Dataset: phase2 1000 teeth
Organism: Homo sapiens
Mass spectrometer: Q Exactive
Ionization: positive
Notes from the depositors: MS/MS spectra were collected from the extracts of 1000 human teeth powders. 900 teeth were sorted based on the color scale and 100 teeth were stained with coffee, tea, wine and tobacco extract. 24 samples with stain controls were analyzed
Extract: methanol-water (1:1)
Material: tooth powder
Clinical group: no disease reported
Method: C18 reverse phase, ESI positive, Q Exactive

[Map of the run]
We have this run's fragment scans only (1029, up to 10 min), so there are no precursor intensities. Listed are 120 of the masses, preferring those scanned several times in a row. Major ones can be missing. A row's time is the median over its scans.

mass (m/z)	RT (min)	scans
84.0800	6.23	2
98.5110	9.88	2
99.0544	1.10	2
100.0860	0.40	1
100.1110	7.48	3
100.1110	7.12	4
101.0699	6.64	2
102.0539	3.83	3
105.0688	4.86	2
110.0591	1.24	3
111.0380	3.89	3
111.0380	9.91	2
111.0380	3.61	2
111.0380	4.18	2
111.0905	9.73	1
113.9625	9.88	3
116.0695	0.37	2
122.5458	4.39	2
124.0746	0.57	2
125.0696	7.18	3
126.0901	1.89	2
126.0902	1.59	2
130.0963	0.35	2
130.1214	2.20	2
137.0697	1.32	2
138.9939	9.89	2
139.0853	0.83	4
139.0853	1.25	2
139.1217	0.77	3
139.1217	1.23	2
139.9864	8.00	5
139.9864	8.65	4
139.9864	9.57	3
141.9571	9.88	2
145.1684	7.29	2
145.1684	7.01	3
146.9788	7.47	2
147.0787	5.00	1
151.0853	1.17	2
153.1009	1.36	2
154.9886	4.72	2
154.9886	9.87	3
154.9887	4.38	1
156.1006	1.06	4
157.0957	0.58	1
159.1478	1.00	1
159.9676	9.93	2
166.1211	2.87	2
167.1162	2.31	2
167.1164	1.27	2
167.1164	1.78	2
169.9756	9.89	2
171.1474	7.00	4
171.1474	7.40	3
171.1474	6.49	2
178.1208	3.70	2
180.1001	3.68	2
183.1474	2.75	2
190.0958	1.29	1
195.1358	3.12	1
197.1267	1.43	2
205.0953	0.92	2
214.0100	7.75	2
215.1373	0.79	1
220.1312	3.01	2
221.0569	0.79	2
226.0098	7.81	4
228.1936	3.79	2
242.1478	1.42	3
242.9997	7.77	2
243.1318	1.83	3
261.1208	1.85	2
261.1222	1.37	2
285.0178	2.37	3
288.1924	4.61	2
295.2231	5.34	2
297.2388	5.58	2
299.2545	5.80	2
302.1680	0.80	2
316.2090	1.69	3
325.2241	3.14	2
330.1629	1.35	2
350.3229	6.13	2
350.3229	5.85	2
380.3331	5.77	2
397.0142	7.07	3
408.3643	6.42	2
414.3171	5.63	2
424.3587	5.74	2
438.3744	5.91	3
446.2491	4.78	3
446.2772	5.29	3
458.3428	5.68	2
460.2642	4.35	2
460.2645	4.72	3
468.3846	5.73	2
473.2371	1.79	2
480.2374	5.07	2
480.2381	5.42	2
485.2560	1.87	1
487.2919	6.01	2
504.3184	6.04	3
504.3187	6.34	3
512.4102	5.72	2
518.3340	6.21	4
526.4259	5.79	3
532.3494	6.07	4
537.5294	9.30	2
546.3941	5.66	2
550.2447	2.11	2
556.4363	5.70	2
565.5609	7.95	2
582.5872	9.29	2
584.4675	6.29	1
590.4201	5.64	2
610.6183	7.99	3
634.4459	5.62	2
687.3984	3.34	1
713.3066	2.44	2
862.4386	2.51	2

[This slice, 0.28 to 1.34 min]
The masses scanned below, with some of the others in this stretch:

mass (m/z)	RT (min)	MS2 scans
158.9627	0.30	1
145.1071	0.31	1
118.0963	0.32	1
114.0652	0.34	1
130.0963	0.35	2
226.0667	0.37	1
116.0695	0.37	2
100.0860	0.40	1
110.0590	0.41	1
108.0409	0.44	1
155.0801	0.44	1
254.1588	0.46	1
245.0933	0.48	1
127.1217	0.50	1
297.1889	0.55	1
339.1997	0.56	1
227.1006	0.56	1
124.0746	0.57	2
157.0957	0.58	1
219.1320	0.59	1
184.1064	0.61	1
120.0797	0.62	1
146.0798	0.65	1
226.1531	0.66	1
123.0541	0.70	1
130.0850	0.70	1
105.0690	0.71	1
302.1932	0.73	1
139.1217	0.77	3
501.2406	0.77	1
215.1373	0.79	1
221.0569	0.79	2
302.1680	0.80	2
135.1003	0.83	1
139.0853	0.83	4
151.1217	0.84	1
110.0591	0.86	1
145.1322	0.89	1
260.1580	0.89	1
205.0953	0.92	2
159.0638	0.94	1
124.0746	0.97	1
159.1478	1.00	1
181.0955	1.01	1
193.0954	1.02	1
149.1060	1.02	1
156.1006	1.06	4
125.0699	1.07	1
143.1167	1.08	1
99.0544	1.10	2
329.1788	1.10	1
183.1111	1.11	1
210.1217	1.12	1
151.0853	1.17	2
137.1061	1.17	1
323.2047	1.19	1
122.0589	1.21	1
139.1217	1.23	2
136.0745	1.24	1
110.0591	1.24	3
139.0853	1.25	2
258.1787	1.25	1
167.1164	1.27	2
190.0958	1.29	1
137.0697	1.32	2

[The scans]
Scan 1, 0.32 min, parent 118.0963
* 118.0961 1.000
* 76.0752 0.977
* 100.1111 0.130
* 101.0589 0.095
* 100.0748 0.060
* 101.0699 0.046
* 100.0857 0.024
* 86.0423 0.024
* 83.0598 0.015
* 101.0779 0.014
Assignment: C4H12N3O+; most likely C4H11N3O as [M+H]+. No structure assigned.
Peaks:
- 118.0961: precursor
- 101.0699: C4H9N2O+ loss of NH3
- 76.0752: C3H10NO+ loss of CH2N2
Possible structures for C4H11N3O [M+H]+ (probability):
- 2-(3-hydroxypropyl)guanidine, N=C(N)NCCCO: 0.18
- 1-(2-hydroxyethyl)-1-methylguanidine, CN(CCO)C(=N)N: 0.15
- something else: 0.67

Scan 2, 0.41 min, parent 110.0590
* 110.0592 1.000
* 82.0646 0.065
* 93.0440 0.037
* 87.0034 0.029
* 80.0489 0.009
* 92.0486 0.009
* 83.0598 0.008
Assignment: Ion formula C6H8NO+; adduct and structure open. Possibly formed in the source.
Peaks:
- 110.0592: precursor
- 92.0486: C6H6N+ loss of H2O
- 82.0646: C5H8N+ loss of CO
- 80.0489: C5H6N+ loss of CH2O

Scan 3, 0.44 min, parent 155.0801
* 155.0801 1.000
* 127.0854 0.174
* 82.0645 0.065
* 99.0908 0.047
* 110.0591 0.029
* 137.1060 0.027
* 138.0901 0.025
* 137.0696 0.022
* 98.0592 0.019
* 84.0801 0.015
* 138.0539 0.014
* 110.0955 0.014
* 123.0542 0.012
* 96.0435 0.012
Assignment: Ion formula C7H11N2O2+; adduct and structure open. Likely class: Carboxylic acids and derivatives.
Peaks:
- 155.0801: precursor
- 138.0539: C7H8NO2+ loss of NH3
- 137.0696: C7H9N2O+ loss of H2O
- 127.0854: C6H11N2O+ loss of CO
- 123.0542: C6H7N2O+ loss of CH4O
- 110.0591: C6H8NO+ loss of CH3NO
- 99.0908: C5H11N2+ loss of C2O2
- 98.0592: C5H8NO+ loss of C2H3NO
- 96.0435: C5H6NO+ loss of C2H5NO
- 84.0801: C5H10N+ loss of C2HNO2
- 82.0645: C5H8N+ loss of C2H3NO2

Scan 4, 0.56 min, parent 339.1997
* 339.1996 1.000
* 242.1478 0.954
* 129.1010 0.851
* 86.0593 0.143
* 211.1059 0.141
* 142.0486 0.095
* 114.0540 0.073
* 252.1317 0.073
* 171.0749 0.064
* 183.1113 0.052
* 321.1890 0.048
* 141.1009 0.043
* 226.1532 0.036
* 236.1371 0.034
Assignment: C16H27N4O4+; most likely C16H26N4O4 as [M+H]+. No structure assigned.
Peaks:
- 339.1996: precursor
- 321.1890: C16H25N4O3+ loss of H2O
- 252.1317: C12H18N3O3+ loss of C4H9NO
- 242.1478: C11H20N3O3+ loss of C5H7NO
- 211.1059: C10H15N2O3+ loss of C6H12N2O
- 183.1113: C9H15N2O2+ loss of C7H12N2O2
- 171.0749: C7H11N2O3+ loss of C9H16N2O
- 142.0486: C6H8NO3+ loss of C10H19N3O
- 141.1009: C7H13N2O+ loss of C9H14N2O3
- 129.1010: C6H13N2O+
- 114.0540: C5H8NO2+
- 86.0593: C4H8NO+

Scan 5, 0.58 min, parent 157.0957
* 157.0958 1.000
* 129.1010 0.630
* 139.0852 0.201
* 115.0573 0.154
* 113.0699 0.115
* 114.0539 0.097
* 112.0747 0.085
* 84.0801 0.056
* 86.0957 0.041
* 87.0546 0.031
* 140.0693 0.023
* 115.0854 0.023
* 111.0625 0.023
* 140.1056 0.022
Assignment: Ion formula C7H13N2O2+; adduct and structure open.
Peaks:
- 157.0958: precursor
- 139.0852: C7H11N2O+ loss of H2O
- 129.1010: C6H13N2O+ loss of CO
- 114.0539: C5H8NO2+ loss of C2H5N
- 113.0699: C5H9N2O+ loss of C2H4O
- 112.0747: C6H10NO+ loss of CH3NO
- 87.0546: C3H7N2O+ loss of C4H6O
- 86.0957: C5H12N+ loss of C2HNO2
- 84.0801: C5H10N+ loss of C2H3NO2

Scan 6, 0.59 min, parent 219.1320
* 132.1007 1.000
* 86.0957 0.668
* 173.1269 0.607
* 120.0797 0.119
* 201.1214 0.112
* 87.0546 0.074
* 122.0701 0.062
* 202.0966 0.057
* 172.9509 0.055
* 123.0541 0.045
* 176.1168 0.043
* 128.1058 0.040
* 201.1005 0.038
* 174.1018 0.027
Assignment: Tentatively Serylleucine, CC(C)CC(NC(=O)C(N)CO)C(=O)O or a related isomer (C9H18N2O4, [M+H]+). Likely class: Carboxylic acids and derivatives.
Peaks:
- 201.1214: C9H17N2O3+ loss of H2O
- 173.1269: C8H17N2O2+ loss of CH2O2
- 132.1007: C6H14NO2+ loss of C3H5NO2
- 128.1058: C7H14NO+ loss of C2H5NO3
- 123.0541: C6H7N2O+
- 120.0797: C8H10N+
- 87.0546: C3H7N2O+ loss of C6H12O3
- 86.0957: C5H12N+ loss of C4H7NO4

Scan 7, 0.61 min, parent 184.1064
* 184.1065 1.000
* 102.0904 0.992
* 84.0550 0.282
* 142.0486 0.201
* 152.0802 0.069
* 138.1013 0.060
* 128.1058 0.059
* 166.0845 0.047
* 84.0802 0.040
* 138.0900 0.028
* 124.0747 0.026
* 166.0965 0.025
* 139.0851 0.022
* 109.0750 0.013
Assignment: C8H14N3O2+; most likely C8H13N3O2 as [M+H]+. No structure assigned.
Peaks:
- 184.1065: precursor
- 152.0802: C7H10N3O+ loss of CH4O
- 138.1013: C7H12N3+ loss of CH2O2
- 128.1058: C7H14NO+ loss of CN2O
- 102.0904: C5H12NO+ loss of C3H2N2O
- 84.0550: C3H6N3+ loss of C5H8O2

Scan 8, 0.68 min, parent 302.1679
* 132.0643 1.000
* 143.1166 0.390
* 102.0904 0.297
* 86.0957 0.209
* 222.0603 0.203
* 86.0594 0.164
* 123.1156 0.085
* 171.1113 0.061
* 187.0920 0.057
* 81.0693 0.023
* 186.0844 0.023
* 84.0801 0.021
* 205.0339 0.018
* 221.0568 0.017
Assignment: C13H24N3O5+; most likely C13H23N3O5 as [M+H]+. No structure assigned. Likely class: Carboxylic acids and derivatives.
Peaks:
- 171.1113: C8H15N2O2+ loss of C5H9NO3
- 143.1166: C7H15N2O+ loss of C6H9NO4
- 132.0643: C5H10NO3+ loss of C8H14N2O2
- 123.1156: C9H15+ loss of C4H9N3O5
- 102.0904: C5H12NO+
- 86.0957: C5H12N+
- 86.0594: C4H8NO+
Possible structures for C13H23N3O5 [M+H]+ (probability):
- CC(C)CC(NC(=O)CN)C(=O)N1CC(O)CC1C(=O)O: 0.27
- CCC(C)C(NC(=O)CN)C(=O)N1CC(O)CC1C(=O)O (in silico): 0.06
- something else: 0.67

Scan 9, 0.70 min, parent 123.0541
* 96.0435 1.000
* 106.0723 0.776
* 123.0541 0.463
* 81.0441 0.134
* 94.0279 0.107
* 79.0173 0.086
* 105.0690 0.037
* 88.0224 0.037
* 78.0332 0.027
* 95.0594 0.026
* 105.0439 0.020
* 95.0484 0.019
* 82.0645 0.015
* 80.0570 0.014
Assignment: C6H7N2O+; most likely C6H6N2O as [M+H]+. No structure assigned.
Peaks:
- 123.0541: precursor
- 96.0435: C5H6NO+ loss of HCN
- 94.0279: C5H4NO+ loss of CH3N
- 81.0441: C4H5N2+ loss of C2H2O
- 79.0173: C5H3O+ loss of CH4N2

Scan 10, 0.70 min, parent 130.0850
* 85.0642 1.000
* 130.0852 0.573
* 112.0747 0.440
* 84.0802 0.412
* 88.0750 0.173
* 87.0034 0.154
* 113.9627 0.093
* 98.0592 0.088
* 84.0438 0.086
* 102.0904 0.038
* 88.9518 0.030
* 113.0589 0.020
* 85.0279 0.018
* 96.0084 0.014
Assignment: C6H12NO2+; most likely C6H11NO2 as [M+H]+. No structure assigned.
Peaks:
- 130.0852: precursor
- 112.0747: C6H10NO+ loss of H2O
- 98.0592: C5H8NO+ loss of CH4O
- 88.0750: C4H10NO+ loss of C2H2O
- 85.0642: C5H9O+ loss of CH3NO
- 84.0802: C5H10N+ loss of CH2O2
- 84.0438: C4H6NO+ loss of C2H6O

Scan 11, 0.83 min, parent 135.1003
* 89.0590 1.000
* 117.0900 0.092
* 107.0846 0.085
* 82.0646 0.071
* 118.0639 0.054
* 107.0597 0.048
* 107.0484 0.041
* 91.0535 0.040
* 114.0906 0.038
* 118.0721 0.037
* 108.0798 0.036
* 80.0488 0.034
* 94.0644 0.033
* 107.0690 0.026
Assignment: C6H15O3+; most likely C6H14O3 as [M+H]+. No structure assigned. Likely class: Organooxygen compounds.
Peaks:
- 117.0900: C6H13O2+ loss of H2O
- 89.0590: C4H9O2+ loss of C2H6O
Possible structures for C6H14O3 [M+H]+ (probability):
- 2-(2-Ethoxyethoxy)ethanol, CCOCCOCCO: 0.17
- something else: 0.83

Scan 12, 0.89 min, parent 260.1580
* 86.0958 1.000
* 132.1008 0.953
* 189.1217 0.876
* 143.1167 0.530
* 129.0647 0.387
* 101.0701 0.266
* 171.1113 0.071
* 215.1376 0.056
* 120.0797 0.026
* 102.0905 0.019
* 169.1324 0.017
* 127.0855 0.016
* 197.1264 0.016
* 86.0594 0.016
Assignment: C11H22N3O4+; most likely C11H21N3O4 as [M+H]+. No structure assigned. Likely class: Polypeptides.
Peaks:
- 215.1376: C10H19N2O3+ loss of CH3NO
- 189.1217: C8H17N2O3+ loss of C3H5NO
- 171.1113: C8H15N2O2+ loss of C3H7NO2
- 143.1167: C7H15N2O+ loss of C4H7NO3
- 132.1008: C6H14NO2+ loss of C5H8N2O2
- 129.0647: C5H9N2O2+ loss of C6H13NO2
- 101.0701: C4H9N2O+ loss of C7H13NO3
- 86.0958: C5H12N+ loss of C6H10N2O4
Possible structures for C11H21N3O4 [M+H]+ (probability):
- Ala-Gly-Leu, CC(C)CC(NC(=O)CNC(=O)C(C)N)C(=O)O: 0.45
- Ala-Gly-Ile, CCC(C)C(NC(=O)CNC(=O)C(C)N)C(=O)O: 0.07
- something else: 0.48

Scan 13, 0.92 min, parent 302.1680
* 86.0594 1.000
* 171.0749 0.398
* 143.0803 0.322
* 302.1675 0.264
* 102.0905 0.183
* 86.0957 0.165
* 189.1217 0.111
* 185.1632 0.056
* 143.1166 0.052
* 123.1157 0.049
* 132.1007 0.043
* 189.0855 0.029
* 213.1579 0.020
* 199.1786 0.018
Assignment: C13H24N3O5+; most likely C13H23N3O5 as [M+H]+. No structure assigned.
Peaks:
- 302.1675: precursor
- 189.1217: C8H17N2O3+ loss of C5H7NO2
- 185.1632: C10H21N2O+ loss of C3H3NO4
- 171.0749: C7H11N2O3+ loss of C6H13NO2
- 143.1166: C7H15N2O+ loss of C6H9NO4
- 143.0803: C6H11N2O2+ loss of C7H13NO3
- 132.1007: C6H14NO2+ loss of C7H10N2O3
- 123.1157: C9H15+ loss of C4H9N3O5
- 102.0905: C5H12NO+
- 86.0957: C5H12N+
- 86.0594: C4H8NO+
Possible structures for C13H23N3O5 [M+H]+ (probability):
- CC(C)CC(NC(=O)CNC(=O)C1CC(O)CN1)C(=O)O (in silico): 0.10
- CCC(C)C(NC(=O)CNC(=O)C1CC(O)CN1)C(=O)O (in silico): 0.06
- something else: 0.84

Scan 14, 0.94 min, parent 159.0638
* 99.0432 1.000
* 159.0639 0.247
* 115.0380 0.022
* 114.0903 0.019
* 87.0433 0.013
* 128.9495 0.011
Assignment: Ion formula C7H11O4+; adduct and structure open.
Peaks:
- 159.0639: precursor
- 99.0432: C5H7O2+ loss of C2H4O2
Possible structures for C7H10O4 [M+H]+ (probability):
- methyl 4,5-dioxohexanoate, COC(=O)CCC(=O)C(C)=O: 0.06
- 1,4-dioxonane-5,9-dione, O=C1CCCC(=O)OCCO1: 0.04
- something else: 0.90

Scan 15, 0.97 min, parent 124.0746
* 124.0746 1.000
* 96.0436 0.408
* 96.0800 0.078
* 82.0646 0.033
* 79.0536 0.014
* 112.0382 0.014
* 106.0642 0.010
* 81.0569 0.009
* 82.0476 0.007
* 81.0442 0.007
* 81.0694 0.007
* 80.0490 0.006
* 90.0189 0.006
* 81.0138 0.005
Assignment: Ion formula C7H10NO+; adduct and structure open.
Peaks:
- 124.0746: precursor
- 96.0800: C6H10N+ loss of CO
- 96.0436: C5H6NO+ loss of C2H4
- 82.0646: C5H8N+ loss of C2H2O

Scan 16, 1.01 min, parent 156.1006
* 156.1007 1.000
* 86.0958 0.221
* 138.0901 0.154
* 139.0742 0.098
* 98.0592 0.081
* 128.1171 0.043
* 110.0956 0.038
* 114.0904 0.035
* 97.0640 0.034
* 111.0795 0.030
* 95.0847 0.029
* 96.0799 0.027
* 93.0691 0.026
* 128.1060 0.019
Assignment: C8H14NO2+; most likely C8H13NO2 as [M+H]+. No structure assigned.
Peaks:
- 156.1007: precursor
- 139.0742: C8H11O2+ loss of NH3
- 138.0901: C8H12NO+ loss of H2O
- 128.1060: C7H14NO+ loss of CO
- 114.0904: C6H12NO+ loss of C2H2O
- 111.0795: C7H11O+ loss of CH3NO
- 110.0956: C7H12N+ loss of CH2O2
- 98.0592: C5H8NO+ loss of C3H6O
- 97.0640: C6H9O+ loss of C2H5NO
- 96.0799: C6H10N+ loss of C2H4O2
- 95.0847: C7H11+ loss of CH3NO2
- 93.0691: C7H9+ loss of CH5NO2
- 86.0958: C5H12N+ loss of C3H2O2

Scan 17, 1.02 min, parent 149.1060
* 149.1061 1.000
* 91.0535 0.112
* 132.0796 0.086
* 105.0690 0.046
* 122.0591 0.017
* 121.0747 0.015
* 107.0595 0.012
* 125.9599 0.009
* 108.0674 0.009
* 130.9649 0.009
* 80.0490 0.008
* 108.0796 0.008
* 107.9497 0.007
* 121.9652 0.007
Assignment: Ion formula C9H13N2+; adduct and structure open.
Peaks:
- 149.1061: precursor
- 132.0796: C9H10N+ loss of NH3
- 121.0747: C7H9N2+ loss of C2H4
- 108.0796: C7H10N+ loss of C2H3N
- 107.0595: C6H7N2+ loss of C3H6
- 105.0690: C8H9+ loss of CH4N2
- 91.0535: C7H7+ loss of C2H6N2
- 80.0490: C5H6N+ loss of C4H7N
Possible structures for C9H12N2 [M+H]+ (probability):
- 3-phenylpropanimidamide, N=C(N)CCc1ccccc1: 0.11
- something else: 0.89

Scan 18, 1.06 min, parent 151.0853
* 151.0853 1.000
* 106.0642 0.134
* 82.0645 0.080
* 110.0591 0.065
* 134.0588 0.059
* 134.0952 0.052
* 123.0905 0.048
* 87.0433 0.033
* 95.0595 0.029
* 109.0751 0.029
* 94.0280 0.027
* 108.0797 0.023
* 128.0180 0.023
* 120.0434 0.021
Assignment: Ion formula C8H11N2O+; adduct and structure open.
Peaks:
- 151.0853: precursor
- 134.0588: C8H8NO+ loss of NH3
- 123.0905: C7H11N2+ loss of CO
- 120.0434: C7H6NO+ loss of CH5N
- 110.0591: C6H8NO+ loss of C2H3N
- 109.0751: C6H9N2+ loss of C2H2O
- 108.0797: C7H10N+ loss of HNCO
- 106.0642: C7H8N+ loss of CH3NO
- 95.0595: C5H7N2+ loss of C3H4O
- 94.0280: C5H4NO+ loss of C3H7N
- 82.0645: C5H8N+ loss of C3H3NO

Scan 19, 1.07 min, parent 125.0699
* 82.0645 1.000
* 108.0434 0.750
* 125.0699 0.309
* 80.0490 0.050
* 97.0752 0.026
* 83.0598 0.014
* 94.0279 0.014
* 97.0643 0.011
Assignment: Ion formula C6H9N2O+; adduct and structure open.
Peaks:
- 125.0699: precursor
- 108.0434: C6H6NO+ loss of NH3
- 82.0645: C5H8N+ loss of HNCO
- 80.0490: C5H6N+ loss of CH3NO

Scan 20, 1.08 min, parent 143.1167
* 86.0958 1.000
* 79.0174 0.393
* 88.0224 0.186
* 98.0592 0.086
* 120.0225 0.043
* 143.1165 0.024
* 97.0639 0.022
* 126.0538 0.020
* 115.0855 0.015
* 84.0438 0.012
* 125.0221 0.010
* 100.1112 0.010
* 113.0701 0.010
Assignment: Ion formula C7H15N2O+; adduct and structure open.
Peaks:
- 143.1165: precursor
- 98.0592: C5H8NO+ loss of C2H7N
- 86.0958: C5H12N+ loss of C2H3NO

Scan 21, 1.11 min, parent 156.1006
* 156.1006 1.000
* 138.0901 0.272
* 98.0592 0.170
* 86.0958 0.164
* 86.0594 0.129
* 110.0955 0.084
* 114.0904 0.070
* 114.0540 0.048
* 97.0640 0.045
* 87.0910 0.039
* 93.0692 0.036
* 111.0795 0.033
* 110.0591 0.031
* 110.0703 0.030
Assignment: C8H14NO2+; most likely C8H13NO2 as [M+H]+. No structure assigned.
Peaks:
- 156.1006: precursor
- 138.0901: C8H12NO+ loss of H2O
- 114.0904: C6H12NO+ loss of C2H2O
- 114.0540: C5H8NO2+ loss of C3H6
- 111.0795: C7H11O+ loss of CH3NO
- 110.0955: C7H12N+ loss of CH2O2
- 110.0591: C6H8NO+ loss of C2H6O
- 98.0592: C5H8NO+ loss of C3H6O
- 97.0640: C6H9O+ loss of C2H5NO
- 93.0692: C7H9+ loss of CH5NO2
- 86.0958: C5H12N+ loss of C3H2O2
- 86.0594: C4H8NO+ loss of C4H6O

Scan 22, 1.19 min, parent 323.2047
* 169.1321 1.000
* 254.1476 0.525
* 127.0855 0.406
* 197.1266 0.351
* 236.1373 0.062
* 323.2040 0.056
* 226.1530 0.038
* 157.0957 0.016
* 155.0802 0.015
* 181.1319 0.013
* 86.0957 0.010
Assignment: Best ion formula, uncertain: C16H27N4O3+.
Peaks:
- 323.2040: precursor
- 254.1476: C12H20N3O3+ loss of C4H7N
- 236.1373: C12H18N3O2+ loss of C4H9NO
- 197.1266: C10H17N2O2+ loss of C6H10N2O
- 169.1321: C9H17N2O+ loss of C7H10N2O2
- 127.0855: C6H11N2O+ loss of C10H16N2O2

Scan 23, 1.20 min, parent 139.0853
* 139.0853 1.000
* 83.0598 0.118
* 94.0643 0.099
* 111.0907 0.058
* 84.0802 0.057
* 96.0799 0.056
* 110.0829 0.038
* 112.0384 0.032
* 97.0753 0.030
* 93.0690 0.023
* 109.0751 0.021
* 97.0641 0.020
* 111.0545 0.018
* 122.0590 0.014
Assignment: Ion formula C7H11N2O+; adduct and structure open.
Peaks:
- 139.0853: precursor
- 122.0590: C7H8NO+ loss of NH3
- 111.0907: C6H11N2+ loss of CO
- 111.0545: C5H7N2O+ loss of C2H4
- 109.0751: C6H9N2+ loss of CH2O
- 97.0753: C5H9N2+ loss of C2H2O
- 97.0641: C6H9O+ loss of CH2N2
- 96.0799: C6H10N+ loss of HNCO
- 94.0643: C6H8N+ loss of CH3NO
- 84.0802: C5H10N+ loss of C2HNO
- 83.0598: C4H7N2+ loss of C3H4O

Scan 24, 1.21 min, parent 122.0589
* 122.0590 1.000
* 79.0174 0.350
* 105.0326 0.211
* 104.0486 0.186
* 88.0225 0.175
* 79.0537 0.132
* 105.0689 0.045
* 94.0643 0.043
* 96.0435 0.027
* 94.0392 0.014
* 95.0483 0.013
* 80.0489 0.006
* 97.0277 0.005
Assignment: Ion formula C7H8NO+; adduct and structure open.
Peaks:
- 122.0590: precursor
- 105.0326: C7H5O+ loss of NH3
- 104.0486: C7H6N+ loss of H2O
- 96.0435: C5H6NO+ loss of C2H2
- 94.0643: C6H8N+ loss of CO
- 79.0537: C6H7+ loss of HNCO
- 79.0174: C5H3O+ loss of C2H5N

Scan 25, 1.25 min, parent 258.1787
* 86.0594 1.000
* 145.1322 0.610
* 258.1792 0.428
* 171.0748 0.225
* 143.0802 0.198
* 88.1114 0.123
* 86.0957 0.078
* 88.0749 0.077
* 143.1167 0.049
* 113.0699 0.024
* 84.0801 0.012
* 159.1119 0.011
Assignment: C12H24N3O3+; most likely C12H23N3O3 as [M+H]+. No structure assigned.
Peaks:
- 258.1792: precursor
- 171.0748: C7H11N2O3+ loss of C5H13N
- 145.1322: C7H17N2O+ loss of C5H7NO2
- 143.1167: C7H15N2O+ loss of C5H9NO2
- 143.0802: C6H11N2O2+ loss of C6H13NO
- 88.1114: C5H14N+ loss of C7H10N2O3
- 88.0749: C4H10NO+ loss of C8H14N2O2
- 86.0957: C5H12N+ loss of C7H12N2O3
- 86.0594: C4H8NO+ loss of C8H16N2O2
Possible structures for C12H23N3O3 [M+H]+ (probability):
- CC(C)CCNC(=O)CNC(=O)C1CC(O)CN1 (in silico): 0.14
- CCC(C)CNC(=O)CNC(=O)C1CC(O)CN1 (in silico): 0.04
- something else: 0.82

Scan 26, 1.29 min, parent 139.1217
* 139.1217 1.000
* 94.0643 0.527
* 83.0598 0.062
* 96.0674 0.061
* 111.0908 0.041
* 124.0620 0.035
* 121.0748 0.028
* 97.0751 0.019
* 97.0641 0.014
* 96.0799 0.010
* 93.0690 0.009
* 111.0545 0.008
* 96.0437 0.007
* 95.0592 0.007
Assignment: Ion formula C8H15N2+; adduct and structure open.
Peaks:
- 139.1217: precursor
- 111.0908: C6H11N2+ loss of C2H4
- 94.0643: C6H8N+ loss of C2H7N
- 83.0598: C4H7N2+ loss of C4H8

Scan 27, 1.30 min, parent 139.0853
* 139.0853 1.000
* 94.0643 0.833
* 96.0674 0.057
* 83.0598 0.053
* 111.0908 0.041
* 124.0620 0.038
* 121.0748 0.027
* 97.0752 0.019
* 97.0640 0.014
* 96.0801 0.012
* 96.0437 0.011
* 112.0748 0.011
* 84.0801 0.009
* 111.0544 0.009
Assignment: Ion formula C7H11N2O+; adduct and structure open.
Peaks:
- 139.0853: precursor
- 111.0908: C6H11N2+ loss of CO
- 94.0643: C6H8N+ loss of CH3NO
- 83.0598: C4H7N2+ loss of C3H4O

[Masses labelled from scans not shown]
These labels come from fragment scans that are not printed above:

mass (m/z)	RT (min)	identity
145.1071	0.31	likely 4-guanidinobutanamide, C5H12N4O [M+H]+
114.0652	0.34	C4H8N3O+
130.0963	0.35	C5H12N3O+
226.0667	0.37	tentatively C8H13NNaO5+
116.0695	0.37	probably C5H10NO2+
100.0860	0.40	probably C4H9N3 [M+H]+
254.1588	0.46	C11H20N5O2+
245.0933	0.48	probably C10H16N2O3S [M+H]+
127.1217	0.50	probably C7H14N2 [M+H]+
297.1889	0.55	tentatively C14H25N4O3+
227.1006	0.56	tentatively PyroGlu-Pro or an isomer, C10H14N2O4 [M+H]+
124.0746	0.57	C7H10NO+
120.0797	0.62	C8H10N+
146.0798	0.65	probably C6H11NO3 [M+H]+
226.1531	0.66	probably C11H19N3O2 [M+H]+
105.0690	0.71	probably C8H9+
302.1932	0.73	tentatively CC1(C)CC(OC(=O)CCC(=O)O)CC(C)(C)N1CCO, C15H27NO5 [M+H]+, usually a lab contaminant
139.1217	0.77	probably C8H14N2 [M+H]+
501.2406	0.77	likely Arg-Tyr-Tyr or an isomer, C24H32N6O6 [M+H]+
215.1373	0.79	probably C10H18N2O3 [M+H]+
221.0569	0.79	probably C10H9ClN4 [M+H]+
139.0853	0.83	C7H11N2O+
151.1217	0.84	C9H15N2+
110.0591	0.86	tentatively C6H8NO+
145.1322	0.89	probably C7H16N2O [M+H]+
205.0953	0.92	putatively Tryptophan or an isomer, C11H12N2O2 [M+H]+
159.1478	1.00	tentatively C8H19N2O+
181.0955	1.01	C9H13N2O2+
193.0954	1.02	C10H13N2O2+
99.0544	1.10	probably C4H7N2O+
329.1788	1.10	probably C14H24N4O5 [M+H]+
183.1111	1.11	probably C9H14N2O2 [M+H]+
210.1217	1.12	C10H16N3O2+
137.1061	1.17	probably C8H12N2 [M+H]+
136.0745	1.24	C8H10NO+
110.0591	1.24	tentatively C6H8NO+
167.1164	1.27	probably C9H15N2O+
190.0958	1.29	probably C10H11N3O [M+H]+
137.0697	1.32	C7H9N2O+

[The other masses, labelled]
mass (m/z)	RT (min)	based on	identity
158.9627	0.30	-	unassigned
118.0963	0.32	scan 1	probably C4H11N3O [M+H]+
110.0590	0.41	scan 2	C6H8NO+
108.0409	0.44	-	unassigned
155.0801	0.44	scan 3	C7H11N2O2+
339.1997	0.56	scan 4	probably C16H26N4O4 [M+H]+
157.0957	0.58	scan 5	C7H13N2O2+
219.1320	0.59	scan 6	tentatively Serylleucine or an isomer, C9H18N2O4 [M+H]+
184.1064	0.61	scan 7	probably C8H13N3O2 [M+H]+
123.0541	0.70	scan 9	probably C6H6N2O [M+H]+
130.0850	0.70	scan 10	probably C6H11NO2 [M+H]+
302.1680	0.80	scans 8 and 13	probably C13H23N3O5 [M+H]+
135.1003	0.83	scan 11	probably C6H14O3 [M+H]+
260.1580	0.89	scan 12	probably C11H21N3O4 [M+H]+
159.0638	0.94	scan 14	C7H11O4+
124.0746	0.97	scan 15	C7H10NO+
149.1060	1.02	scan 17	C9H13N2+
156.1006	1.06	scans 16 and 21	probably C8H13NO2 [M+H]+
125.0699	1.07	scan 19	C6H9N2O+
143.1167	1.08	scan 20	C7H15N2O+
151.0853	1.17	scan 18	C8H11N2O+
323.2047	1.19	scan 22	tentatively C16H27N4O3+
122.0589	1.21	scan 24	C7H8NO+
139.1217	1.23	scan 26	C8H15N2+
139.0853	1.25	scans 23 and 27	C7H11N2O+
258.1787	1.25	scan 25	probably C12H23N3O3 [M+H]+